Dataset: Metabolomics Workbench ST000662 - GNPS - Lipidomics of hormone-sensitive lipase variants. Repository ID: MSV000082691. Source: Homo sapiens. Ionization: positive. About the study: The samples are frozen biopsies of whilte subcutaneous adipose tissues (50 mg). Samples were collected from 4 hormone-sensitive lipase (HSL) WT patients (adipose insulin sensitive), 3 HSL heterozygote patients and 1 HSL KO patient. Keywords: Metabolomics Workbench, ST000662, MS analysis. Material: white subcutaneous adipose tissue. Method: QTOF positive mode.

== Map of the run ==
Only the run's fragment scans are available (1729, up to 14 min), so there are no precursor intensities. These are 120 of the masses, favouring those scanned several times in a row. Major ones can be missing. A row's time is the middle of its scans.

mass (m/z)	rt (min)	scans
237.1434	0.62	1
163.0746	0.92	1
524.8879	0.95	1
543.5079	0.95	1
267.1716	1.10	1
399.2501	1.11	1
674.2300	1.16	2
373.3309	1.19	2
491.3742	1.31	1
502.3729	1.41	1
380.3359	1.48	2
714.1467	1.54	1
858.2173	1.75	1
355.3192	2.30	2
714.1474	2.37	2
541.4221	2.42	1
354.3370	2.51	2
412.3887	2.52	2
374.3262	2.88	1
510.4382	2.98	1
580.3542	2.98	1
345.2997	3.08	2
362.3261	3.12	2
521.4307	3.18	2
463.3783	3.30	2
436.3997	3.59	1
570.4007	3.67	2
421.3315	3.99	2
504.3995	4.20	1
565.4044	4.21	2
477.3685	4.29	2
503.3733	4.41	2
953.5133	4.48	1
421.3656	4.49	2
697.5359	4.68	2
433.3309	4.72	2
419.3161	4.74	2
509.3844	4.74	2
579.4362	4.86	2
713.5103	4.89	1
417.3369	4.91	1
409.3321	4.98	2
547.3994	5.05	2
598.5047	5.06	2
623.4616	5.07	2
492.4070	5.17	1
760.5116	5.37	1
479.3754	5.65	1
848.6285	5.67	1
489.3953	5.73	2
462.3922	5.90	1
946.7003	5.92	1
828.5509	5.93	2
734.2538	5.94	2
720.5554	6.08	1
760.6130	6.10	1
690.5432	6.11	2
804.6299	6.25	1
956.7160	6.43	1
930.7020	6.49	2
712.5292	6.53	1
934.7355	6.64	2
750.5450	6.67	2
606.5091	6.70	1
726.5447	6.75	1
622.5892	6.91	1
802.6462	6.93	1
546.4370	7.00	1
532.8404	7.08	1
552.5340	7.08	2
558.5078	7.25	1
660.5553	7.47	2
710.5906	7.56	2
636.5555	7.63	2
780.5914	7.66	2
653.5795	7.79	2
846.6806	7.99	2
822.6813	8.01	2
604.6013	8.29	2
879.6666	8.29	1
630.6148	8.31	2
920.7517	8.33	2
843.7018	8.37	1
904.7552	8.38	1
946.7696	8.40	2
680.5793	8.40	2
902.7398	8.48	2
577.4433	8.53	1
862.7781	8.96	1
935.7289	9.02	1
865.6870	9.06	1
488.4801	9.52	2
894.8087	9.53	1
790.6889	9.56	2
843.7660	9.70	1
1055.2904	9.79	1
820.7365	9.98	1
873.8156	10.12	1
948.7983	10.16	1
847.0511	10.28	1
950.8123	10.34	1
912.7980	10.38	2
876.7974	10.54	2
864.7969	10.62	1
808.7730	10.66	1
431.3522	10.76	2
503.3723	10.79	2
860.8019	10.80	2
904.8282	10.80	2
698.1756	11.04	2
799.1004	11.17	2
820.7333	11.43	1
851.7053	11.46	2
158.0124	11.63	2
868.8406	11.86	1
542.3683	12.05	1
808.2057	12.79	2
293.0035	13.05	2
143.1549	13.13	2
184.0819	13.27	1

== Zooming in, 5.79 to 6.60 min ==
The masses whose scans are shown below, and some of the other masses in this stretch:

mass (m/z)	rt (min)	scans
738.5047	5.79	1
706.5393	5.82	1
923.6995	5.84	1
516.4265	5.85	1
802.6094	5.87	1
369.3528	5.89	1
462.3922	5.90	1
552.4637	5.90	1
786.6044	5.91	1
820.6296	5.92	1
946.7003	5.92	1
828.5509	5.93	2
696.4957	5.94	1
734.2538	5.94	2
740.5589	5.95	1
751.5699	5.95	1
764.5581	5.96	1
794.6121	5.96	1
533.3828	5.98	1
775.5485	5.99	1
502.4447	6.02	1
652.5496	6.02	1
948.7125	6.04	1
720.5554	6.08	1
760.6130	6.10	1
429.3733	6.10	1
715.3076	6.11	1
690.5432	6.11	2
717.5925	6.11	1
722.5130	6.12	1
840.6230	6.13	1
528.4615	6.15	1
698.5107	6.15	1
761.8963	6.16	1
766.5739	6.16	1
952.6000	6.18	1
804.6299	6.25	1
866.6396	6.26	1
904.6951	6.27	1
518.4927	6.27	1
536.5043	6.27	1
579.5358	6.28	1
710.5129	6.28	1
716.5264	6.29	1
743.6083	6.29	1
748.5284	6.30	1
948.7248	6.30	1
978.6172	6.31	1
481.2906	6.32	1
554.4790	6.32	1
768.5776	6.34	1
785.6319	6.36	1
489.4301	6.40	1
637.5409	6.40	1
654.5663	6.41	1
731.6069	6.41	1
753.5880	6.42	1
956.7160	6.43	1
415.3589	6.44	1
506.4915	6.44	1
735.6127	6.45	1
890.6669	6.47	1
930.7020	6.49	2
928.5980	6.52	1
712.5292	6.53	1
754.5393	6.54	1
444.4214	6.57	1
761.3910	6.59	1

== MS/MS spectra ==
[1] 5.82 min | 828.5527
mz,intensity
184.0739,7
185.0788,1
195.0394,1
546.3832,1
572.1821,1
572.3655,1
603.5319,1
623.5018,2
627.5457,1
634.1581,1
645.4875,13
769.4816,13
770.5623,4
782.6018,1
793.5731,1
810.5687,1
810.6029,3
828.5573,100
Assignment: C46H80NNaO8P+; most likely C46H80NO8P as [M+Na]+. No structure assigned. Likely class: Glycerophospholipids.
Annotated peaks:
- 195.0394 = C4H13NaO5P+
- 572.3655 = C28H56NNaO7P+
- 769.4816 = C43H71NaO8P+ (C3H9N lost)
- 828.5573 = C46H80NNaO8P+ (precursor)

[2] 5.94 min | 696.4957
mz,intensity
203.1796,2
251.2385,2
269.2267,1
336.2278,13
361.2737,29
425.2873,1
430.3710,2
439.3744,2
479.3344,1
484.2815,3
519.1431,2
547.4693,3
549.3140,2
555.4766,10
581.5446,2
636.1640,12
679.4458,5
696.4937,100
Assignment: Composition C39H71NO7P+; not identified further. Likely class: Glycerophospholipids.
Annotated peaks:
- 203.1796 = C15H23+
- 251.2385 = C17H31O+
- 269.2267 = C20H29+
- 336.2278 = C20H32O4+•
- 361.2737 = C23H37O3+
- 430.3710 = C28H48NO2+
- 484.2815 = C25H43NO6P+
- 547.4693 = C35H63O4+
- 555.4766 = C37H63O3+
- 696.4937 = C39H71NO7P+ (precursor)

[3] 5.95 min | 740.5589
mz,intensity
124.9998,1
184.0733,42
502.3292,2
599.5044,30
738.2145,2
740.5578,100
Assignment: Level 3: PC O-34:4 | C42H78NO7P | [M+H]+.
Annotated peaks:
- 184.0733 = C5H15NO4P+
- 502.3292 = C26H49NO6P+
- 599.5044 = C39H67O4+
- 740.5578 = C42H79NO7P+ (precursor)

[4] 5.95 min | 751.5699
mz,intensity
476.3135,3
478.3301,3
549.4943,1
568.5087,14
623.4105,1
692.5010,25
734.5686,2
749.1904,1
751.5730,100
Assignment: Lipid SM 36:2;O2 (C41H81N2O6P, [M+Na]+); chains and positions are not fixed.
Annotated peaks:
- 692.5010 = C38H72NNaO6P+ (C3H9N lost)
- 751.5730 = C41H81N2NaO6P+ (precursor)

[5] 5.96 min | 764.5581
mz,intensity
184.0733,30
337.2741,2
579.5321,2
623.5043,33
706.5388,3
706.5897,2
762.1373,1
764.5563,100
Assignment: [M+H]+ of PC O-36:6, C44H78NO7P (rule-based lipid annotation).
Annotated peaks:
- 184.0733 = C5H15NO4P+
- 337.2741 = C21H37O3+
- 579.5321 = C37H71O4+
- 764.5563 = C44H79NO7P+ (precursor)

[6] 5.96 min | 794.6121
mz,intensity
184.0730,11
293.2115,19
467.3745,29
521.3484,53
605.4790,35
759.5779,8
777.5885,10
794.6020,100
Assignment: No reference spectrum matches. No formula scored well. Precursor loses NH3 to 777.5885, H2O + NH3 to 759.5779.

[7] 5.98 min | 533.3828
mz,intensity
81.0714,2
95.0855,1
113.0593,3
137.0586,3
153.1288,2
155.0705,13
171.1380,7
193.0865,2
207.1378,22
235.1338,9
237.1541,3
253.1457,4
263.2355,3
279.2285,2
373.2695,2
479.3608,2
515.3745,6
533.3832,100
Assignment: Composition C32H53O6+; not identified further.
Annotated peaks:
- 95.0855 = C7H11+
- 113.0593 = C6H9O2+
- 155.0705 = C8H11O3+
- 171.1380 = C10H19O2+
- 193.0865 = C11H13O3+
- 207.1378 = C13H19O2+
- 235.1338 = C14H19O3+
- 263.2355 = C18H31O+
- 515.3745 = C32H51O5+ (H2O lost)
- 533.3832 = C32H53O6+ (precursor)

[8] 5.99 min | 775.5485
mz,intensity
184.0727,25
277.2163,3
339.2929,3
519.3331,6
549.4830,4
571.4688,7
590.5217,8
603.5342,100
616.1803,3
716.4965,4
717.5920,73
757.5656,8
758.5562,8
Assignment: C42H80O10P+; most likely C42H79O10P as [M+H]+. No structure assigned.
Annotated peaks:
- 519.3331 = C23H52O10P+
- 603.5342 = C39H71O4+

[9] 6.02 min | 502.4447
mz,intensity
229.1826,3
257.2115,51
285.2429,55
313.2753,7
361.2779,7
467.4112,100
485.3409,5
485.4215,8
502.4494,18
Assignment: [M+NH4]+ of DG 12:0_14:0, C29H56O5 (rule-based lipid annotation).
Annotated peaks:
- 257.2115 = C15H29O3+
- 285.2429 = C17H33O3+
- 313.2753 = C19H37O3+
- 467.4112 = C29H55O4+ (H2O + NH3 lost)
- 485.4215 = C29H57O5+ (NH3 lost)
- 502.4494 = C29H60NO5+ (precursor)

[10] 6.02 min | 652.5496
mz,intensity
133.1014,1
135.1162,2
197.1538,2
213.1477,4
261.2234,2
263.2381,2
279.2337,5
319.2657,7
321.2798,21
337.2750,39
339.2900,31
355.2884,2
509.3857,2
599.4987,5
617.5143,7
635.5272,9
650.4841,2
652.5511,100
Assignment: C39H74NO6+; most likely C39H70O6 as [M+NH4]+. No structure assigned. Likely class: Glycerolipids.
Annotated peaks:
- 135.1162 = C10H15+
- 197.1538 = C12H21O2+
- 213.1477 = C12H21O3+
- 261.2234 = C18H29O+
- 263.2381 = C18H31O+
- 279.2337 = C18H31O2+
- 319.2657 = C21H35O2+
- 321.2798 = C21H37O2+
- 337.2750 = C21H37O3+
- 339.2900 = C21H39O3+
- 509.3857 = C30H53O6+
- 617.5143 = C39H69O5+ (H2O + NH3 lost)
- 635.5272 = C39H71O6+ (NH3 lost)
- 652.5511 = C39H74NO6+ (precursor)

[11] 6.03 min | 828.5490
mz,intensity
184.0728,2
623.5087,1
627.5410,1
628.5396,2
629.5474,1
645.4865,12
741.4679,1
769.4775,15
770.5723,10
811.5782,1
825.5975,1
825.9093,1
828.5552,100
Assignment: C46H80NNaO8P+; most likely C46H80NO8P as [M+Na]+. No structure assigned. Likely class: Glycerophospholipids.
Annotated peaks:
- 769.4775 = C43H71NaO8P+ (C3H9N lost)
- 828.5552 = C46H80NNaO8P+ (precursor)

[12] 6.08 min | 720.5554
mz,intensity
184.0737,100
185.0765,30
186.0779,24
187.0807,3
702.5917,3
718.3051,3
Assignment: phosphatidylcholine; PC 31:0; C39H78NO8P; [M+H]+.
Annotated peaks:
- 184.0737 = C5H15NO4P+

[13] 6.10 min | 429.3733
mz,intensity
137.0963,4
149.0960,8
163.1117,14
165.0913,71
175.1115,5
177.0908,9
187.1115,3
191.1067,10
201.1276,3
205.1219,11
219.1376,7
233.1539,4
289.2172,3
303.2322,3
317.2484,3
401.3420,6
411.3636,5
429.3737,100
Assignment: Composition C29H49O2+; not identified further. Likely class: Prenol lipids.
Possible structures (probability):
- 12% Cc1c(C)c2c(c(C)c1O)C=CC(C)(CCCC(C)CCCC(C)CCCC(C)C)O2 as [M+H]+
- 9% Tocopherylquinone, CC1=C(C)C(=O)C(CCC(C)(O)CCCC(C)CCCC(C)CCCC(C)C)=C(C)C1=O as [M+H-H2O]+
- 4% Cc1c(C)c2c(c(C)c1O)CCC(C)(CCCC(C)CCCC(C)CCCC(C)(C)O)O2 as [M+H-H2O]+
- 3% 13-hydroxy-alpha-tocopherol, Cc1c(C)c2c(c(C)c1O)CCC(C)(CCCC(C)CCCC(C)CCCC(C)CO)O2 as [M+H-H2O]+
- 72% not listed
Annotated peaks:
- 137.0963 = C9H13O+
- 149.0960 = C10H13O+
- 163.1117 = C11H15O+
- 165.0913 = C10H13O2+
- 175.1115 = C12H15O+
- 177.0908 = C11H13O2+
- 191.1067 = C12H15O2+
- 201.1276 = C14H17O+
- 205.1219 = C13H17O2+
- 219.1376 = C14H19O2+
- 233.1539 = C15H21O2+
- 289.2172 = C19H29O2+
- 303.2322 = C20H31O2+
- 401.3420 = C27H45O2+ (C2H4 lost)
- 411.3636 = C29H47O+ (H2O lost)
- 429.3737 = C29H49O2+ (precursor)

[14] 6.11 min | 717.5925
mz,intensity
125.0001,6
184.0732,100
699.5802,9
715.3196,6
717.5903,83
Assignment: [M+H]+ of SM 35:1;O2, C40H81N2O6P (rule-based lipid annotation).
Annotated peaks:
- 125.0001 = C2H6O4P+
- 184.0732 = C5H15NO4P+
- 699.5802 = C40H80N2O5P+ (H2O lost)
- 717.5903 = C40H82N2O6P+ (precursor)

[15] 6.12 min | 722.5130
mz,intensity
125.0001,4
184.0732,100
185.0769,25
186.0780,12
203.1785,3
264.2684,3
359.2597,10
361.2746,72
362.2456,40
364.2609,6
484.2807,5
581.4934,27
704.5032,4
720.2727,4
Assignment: Composition C41H73NO7P+; not identified further. Likely class: Glycerophospholipids.
Annotated peaks:
- 184.0732 = C5H15NO4P+
- 359.2597 = C23H35O3+
- 361.2746 = C23H37O3+
- 362.2456 = C18H37NO4P+
- 364.2609 = C18H39NO4P+
- 484.2807 = C25H43NO6P+
- 581.4934 = C39H65O3+
- 704.5032 = C41H71NO6P+ (H2O lost)

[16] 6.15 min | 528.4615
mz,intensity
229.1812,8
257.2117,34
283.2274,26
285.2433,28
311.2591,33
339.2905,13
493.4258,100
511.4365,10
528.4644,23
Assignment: DG 28:1, C31H58O5, [M+NH4]+; diacylglycerol by its class-specific fragments.
Annotated peaks:
- 229.1812 = C13H25O3+
- 257.2117 = C15H29O3+
- 283.2274 = C17H31O3+
- 285.2433 = C17H33O3+
- 311.2591 = C19H35O3+
- 339.2905 = C21H39O3+
- 493.4258 = C31H57O4+ (H2O + NH3 lost)
- 511.4365 = C31H59O5+ (NH3 lost)
- 528.4644 = C31H62NO5+ (precursor)

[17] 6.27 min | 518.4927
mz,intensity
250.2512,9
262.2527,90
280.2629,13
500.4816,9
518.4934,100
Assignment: Composition C34H64NO2+; not identified further.
Annotated peaks:
- 262.2527 = C18H32N+
- 280.2629 = C18H34NO+
- 500.4816 = C34H62NO+ (H2O lost)
- 518.4934 = C34H64NO2+ (precursor)

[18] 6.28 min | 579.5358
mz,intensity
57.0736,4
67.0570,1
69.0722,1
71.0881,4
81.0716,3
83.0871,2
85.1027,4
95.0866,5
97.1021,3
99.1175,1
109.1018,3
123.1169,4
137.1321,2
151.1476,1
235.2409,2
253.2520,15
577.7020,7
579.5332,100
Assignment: Best ion formula, uncertain: C37H71O4+.
Annotated peaks:
- 95.0866 = C7H11+
- 97.1021 = C7H13+
- 99.1175 = C7H15+
- 109.1018 = C8H13+
- 123.1169 = C9H15+
- 137.1321 = C10H17+
- 151.1476 = C11H19+
- 235.2409 = C17H31+
- 253.2520 = C17H33O+
- 579.5332 = C37H71O4+ (precursor)

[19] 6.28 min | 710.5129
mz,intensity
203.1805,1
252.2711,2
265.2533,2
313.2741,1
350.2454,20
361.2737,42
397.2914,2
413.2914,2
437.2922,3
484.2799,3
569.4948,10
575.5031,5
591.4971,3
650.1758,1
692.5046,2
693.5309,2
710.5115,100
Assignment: Best ion formula, uncertain: C40H73NO7P+.
Annotated peaks:
- 350.2454 = C17H37NO4P+
- 361.2737 = C23H37O3+
- 484.2799 = C25H43NO6P+
- 569.4948 = C38H65O3+
- 575.5031 = C37H67O4+
- 692.5046 = C40H71NO6P+ (H2O lost)
- 710.5115 = C40H73NO7P+ (precursor)

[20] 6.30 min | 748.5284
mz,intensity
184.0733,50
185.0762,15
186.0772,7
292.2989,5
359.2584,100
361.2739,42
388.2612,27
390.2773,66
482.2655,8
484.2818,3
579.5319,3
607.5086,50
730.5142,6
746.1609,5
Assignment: Composition C43H75NO7P+; not identified further. Likely class: Glycerophospholipids.
Annotated peaks:
- 184.0733 = C5H15NO4P+
- 292.2989 = C20H38N+
- 359.2584 = C23H35O3+
- 361.2739 = C23H37O3+
- 388.2612 = C20H39NO4P+
- 482.2655 = C25H41NO6P+
- 607.5086 = C41H67O3+
- 730.5142 = C43H73NO6P+ (H2O lost)

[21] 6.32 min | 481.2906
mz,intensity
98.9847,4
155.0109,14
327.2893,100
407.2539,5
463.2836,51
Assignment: Tentatively the lipid LPG 17:0 (C23H47O9P, [M+H-H2O]+).
Annotated peaks:
- 98.9847 = H4O4P+
- 155.0109 = C3H8O5P+
- 327.2893 = C20H39O3+
- 407.2539 = C20H40O6P+ (C3H6O2 lost)
- 463.2836 = C23H44O7P+ (H2O lost)

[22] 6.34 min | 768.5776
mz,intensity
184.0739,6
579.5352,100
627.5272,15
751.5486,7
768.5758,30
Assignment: C40H83NO10P+; most likely C40H79O10P as [M+NH4]+. No structure assigned. Likely class: Glycerophospholipids.
Annotated peaks:
- 184.0739 = C5H15NO4P+
- 579.5352 = C37H71O4+
- 751.5486 = C40H80O10P+ (NH3 lost)
- 768.5758 = C40H83NO10P+ (precursor)

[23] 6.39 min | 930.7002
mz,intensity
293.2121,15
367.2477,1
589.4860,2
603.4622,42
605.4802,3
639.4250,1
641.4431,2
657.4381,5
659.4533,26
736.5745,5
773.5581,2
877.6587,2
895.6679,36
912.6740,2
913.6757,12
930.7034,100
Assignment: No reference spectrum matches. No formula scored well. Precursor loses NH3 to 913.6757, H2O + NH3 to 895.6679.

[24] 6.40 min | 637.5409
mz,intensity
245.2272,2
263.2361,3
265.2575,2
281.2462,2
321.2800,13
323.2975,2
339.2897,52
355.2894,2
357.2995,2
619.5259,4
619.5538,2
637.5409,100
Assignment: C39H73O6+; most likely C39H72O6 as [M+H]+. No structure assigned.
Possible structures for C39H72O6 [M+H]+ (probability):
- 25% CCCCCCCCC1OC1CCCCCCCC(=O)OCCCOC(=O)CCCCCCCC1OC1CCCCCCCC
- 24% CCCCCCCCC1OC1CCCCCCCC(=O)OCC(C)OC(=O)CCCCCCCC1OC1CCCCCCCC
- 6% CCCCCCC(O)CC=CCCCCCCCC(=O)OCCCOC(=O)CCCCCCCC=CCC(O)CCCCCC
- 5% CCCCCCC(O)CC=CCCCCCCCC(=O)OCC(C)OC(=O)CCCCCCCC=CCC(O)CCCCCC
- 4% CCCCCC1CCC(CCCCCCCCC(=O)OCC(C)OC(=O)CCCCCCCCC2CCC(CCCCC)O2)O1
- 36% not listed
Annotated peaks:
- 245.2272 = C18H29+
- 263.2361 = C18H31O+
- 321.2800 = C21H37O2+
- 339.2897 = C21H39O3+
- 637.5409 = C39H73O6+ (precursor)

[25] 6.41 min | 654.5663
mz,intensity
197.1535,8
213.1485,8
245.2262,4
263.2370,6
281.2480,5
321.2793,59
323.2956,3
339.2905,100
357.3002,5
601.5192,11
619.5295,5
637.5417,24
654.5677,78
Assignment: Elutes with scan 24, and the two masses fit one molecule, C39H72O6, as [M+H]+ there and [M+NH4]+ here. So this ion is probably C39H76NO6+.
Possible structures for C39H72O6 [M+NH4]+ (probability):
- 21% CCCCCCCCC1OC1CCCCCCCC(=O)OCC(C)OC(=O)CCCCCCCC1OC1CCCCCCCC
- 18% CCCCCCCCC1OC1CCCCCCCC(=O)OCCCOC(=O)CCCCCCCC1OC1CCCCCCCC
- 5% CCCCCCC(O)CC=CCCCCCCCC(=O)OCCCOC(=O)CCCCCCCC=CCC(O)CCCCCC
- 56% not listed
Annotated peaks:
- 197.1535 = C12H21O2+
- 213.1485 = C12H21O3+
- 263.2370 = C18H31O+
- 281.2480 = C18H33O2+
- 321.2793 = C21H37O2+
- 339.2905 = C21H39O3+
- 357.3002 = C21H41O4+
- 601.5192 = C39H69O4+ (2 H2O + NH3 lost)
- 619.5295 = C39H71O5+ (H2O + NH3 lost)
- 637.5417 = C39H73O6+ (NH3 lost)
- 654.5677 = C39H76NO6+ (precursor)

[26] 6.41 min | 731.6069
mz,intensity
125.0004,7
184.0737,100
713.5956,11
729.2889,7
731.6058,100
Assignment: Lipid: SM 36:1;O2 (C41H83N2O6P, [M+H]+). Only the total of carbons and double bonds is known.
Annotated peaks:
- 125.0004 = C2H6O4P+
- 184.0737 = C5H15NO4P+
- 713.5956 = C41H82N2O5P+ (H2O lost)
- 731.6058 = C41H84N2O6P+ (precursor)

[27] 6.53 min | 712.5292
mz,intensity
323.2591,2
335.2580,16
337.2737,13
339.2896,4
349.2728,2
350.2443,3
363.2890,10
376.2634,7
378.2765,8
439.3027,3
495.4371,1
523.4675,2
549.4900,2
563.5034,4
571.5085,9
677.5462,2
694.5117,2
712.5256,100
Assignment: Best ion formula, uncertain: C40H75NO7P+. A better scan would help confirm this.
Annotated peaks:
- 323.2591 = C20H35O3+
- 335.2580 = C21H35O3+
- 337.2737 = C21H37O3+
- 339.2896 = C21H39O3+
- 349.2728 = C22H37O3+
- 350.2443 = C17H37NO4P+
- 363.2890 = C23H39O3+
- 378.2765 = C19H41NO4P+
- 549.4900 = C35H65O4+
- 563.5034 = C36H67O4+
- 571.5085 = C38H67O3+
- 712.5256 = C40H75NO7P+ (precursor)

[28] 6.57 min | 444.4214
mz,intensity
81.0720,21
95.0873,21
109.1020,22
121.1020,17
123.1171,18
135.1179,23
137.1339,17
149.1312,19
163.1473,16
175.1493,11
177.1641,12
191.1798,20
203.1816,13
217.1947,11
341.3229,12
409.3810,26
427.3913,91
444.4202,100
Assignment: Best ion formula, uncertain: C30H54NO+.
Annotated peaks:
- 109.1020 = C8H13+
- 121.1020 = C9H13+
- 123.1171 = C9H15+
- 135.1179 = C10H15+
- 163.1473 = C12H19+
- 175.1493 = C13H19+
- 177.1641 = C13H21+
- 191.1798 = C14H23+
- 217.1947 = C16H25+
- 341.3229 = C25H41+
- 409.3810 = C30H49+ (H2O + NH3 lost)
- 427.3913 = C30H51O+ (NH3 lost)
- 444.4202 = C30H54NO+ (precursor)

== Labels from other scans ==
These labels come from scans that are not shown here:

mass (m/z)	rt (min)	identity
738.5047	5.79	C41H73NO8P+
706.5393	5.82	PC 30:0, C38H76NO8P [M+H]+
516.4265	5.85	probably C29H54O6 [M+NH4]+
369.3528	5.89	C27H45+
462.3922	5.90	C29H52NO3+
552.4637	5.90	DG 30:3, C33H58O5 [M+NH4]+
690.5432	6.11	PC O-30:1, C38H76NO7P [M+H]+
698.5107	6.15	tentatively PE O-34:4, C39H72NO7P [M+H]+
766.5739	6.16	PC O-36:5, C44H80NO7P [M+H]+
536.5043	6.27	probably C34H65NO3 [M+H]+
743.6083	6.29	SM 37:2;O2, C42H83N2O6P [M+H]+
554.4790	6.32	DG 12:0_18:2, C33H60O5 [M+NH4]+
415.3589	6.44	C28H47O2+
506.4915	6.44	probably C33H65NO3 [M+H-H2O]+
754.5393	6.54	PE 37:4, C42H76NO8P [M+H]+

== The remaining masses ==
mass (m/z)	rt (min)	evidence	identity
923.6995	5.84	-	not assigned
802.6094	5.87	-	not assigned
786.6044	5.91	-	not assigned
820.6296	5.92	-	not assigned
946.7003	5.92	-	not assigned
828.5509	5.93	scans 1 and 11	probably C46H80NO8P [M+Na]+
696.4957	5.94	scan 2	C39H71NO7P+
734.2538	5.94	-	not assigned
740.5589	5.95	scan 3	PC O-34:4, C42H78NO7P [M+H]+
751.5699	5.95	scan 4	SM 36:2;O2, C41H81N2O6P [M+Na]+
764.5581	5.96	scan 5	PC O-36:6, C44H78NO7P [M+H]+
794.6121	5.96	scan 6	not assigned
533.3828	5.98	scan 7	C32H53O6+
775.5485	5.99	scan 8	probably C42H79O10P [M+H]+
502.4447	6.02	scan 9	DG 12:0_14:0, C29H56O5 [M+NH4]+
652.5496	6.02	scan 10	probably C39H70O6 [M+NH4]+
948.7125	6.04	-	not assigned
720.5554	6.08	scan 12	PC 31:0, C39H78NO8P [M+H]+
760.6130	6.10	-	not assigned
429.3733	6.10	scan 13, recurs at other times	C29H49O2+ (perhaps background, or a peak's tail)
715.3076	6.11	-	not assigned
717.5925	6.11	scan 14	SM 35:1;O2, C40H81N2O6P [M+H]+
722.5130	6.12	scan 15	C41H73NO7P+
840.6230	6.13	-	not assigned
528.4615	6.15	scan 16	DG 28:1, C31H58O5 [M+NH4]+
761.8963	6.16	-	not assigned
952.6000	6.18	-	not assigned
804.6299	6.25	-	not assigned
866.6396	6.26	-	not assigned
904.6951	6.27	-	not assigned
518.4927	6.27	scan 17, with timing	probably [M+H-H2O]+ of the molecule that gives 536.5043 (C34H65NO3)
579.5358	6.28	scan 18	tentatively C37H71O4+
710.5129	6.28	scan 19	tentatively C40H73NO7P+
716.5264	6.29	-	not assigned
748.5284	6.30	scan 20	C43H75NO7P+
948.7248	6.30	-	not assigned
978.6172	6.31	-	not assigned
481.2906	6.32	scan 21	tentatively LPG 17:0, C23H47O9P [M+H-H2O]+
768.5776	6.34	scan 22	probably C40H79O10P [M+NH4]+
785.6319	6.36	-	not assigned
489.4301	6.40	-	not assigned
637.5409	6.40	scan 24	probably C39H72O6 [M+H]+
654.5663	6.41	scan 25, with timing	probably [M+NH4]+ of the molecule that gives 637.5409 (C39H72O6)
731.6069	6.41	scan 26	SM 36:1;O2, C41H83N2O6P [M+H]+
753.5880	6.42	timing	probably [M+Na]+ of the molecule that gives 731.6069 (SM 36:1;O2)
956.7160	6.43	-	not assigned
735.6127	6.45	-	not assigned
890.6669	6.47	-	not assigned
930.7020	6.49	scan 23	not assigned
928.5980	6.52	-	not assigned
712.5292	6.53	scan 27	tentatively C40H75NO7P+
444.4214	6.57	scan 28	tentatively C30H54NO+
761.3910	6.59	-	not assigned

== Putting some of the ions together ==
- At 6.27 min, 2 masses probably come from one molecule, C34H65NO3: 536.5043 [M+H]+ and 518.4927 [M+H-H2O]+.
- At 6.40 min, 2 masses probably come from one molecule, C39H72O6: 637.5409 [M+H]+ and 654.5663 [M+NH4]+.
- At 6.41 min, 2 masses probably come from one molecule, SM 36:1;O2 (C41H83N2O6P): 731.6069 [M+H]+ and 753.5880 [M+Na]+.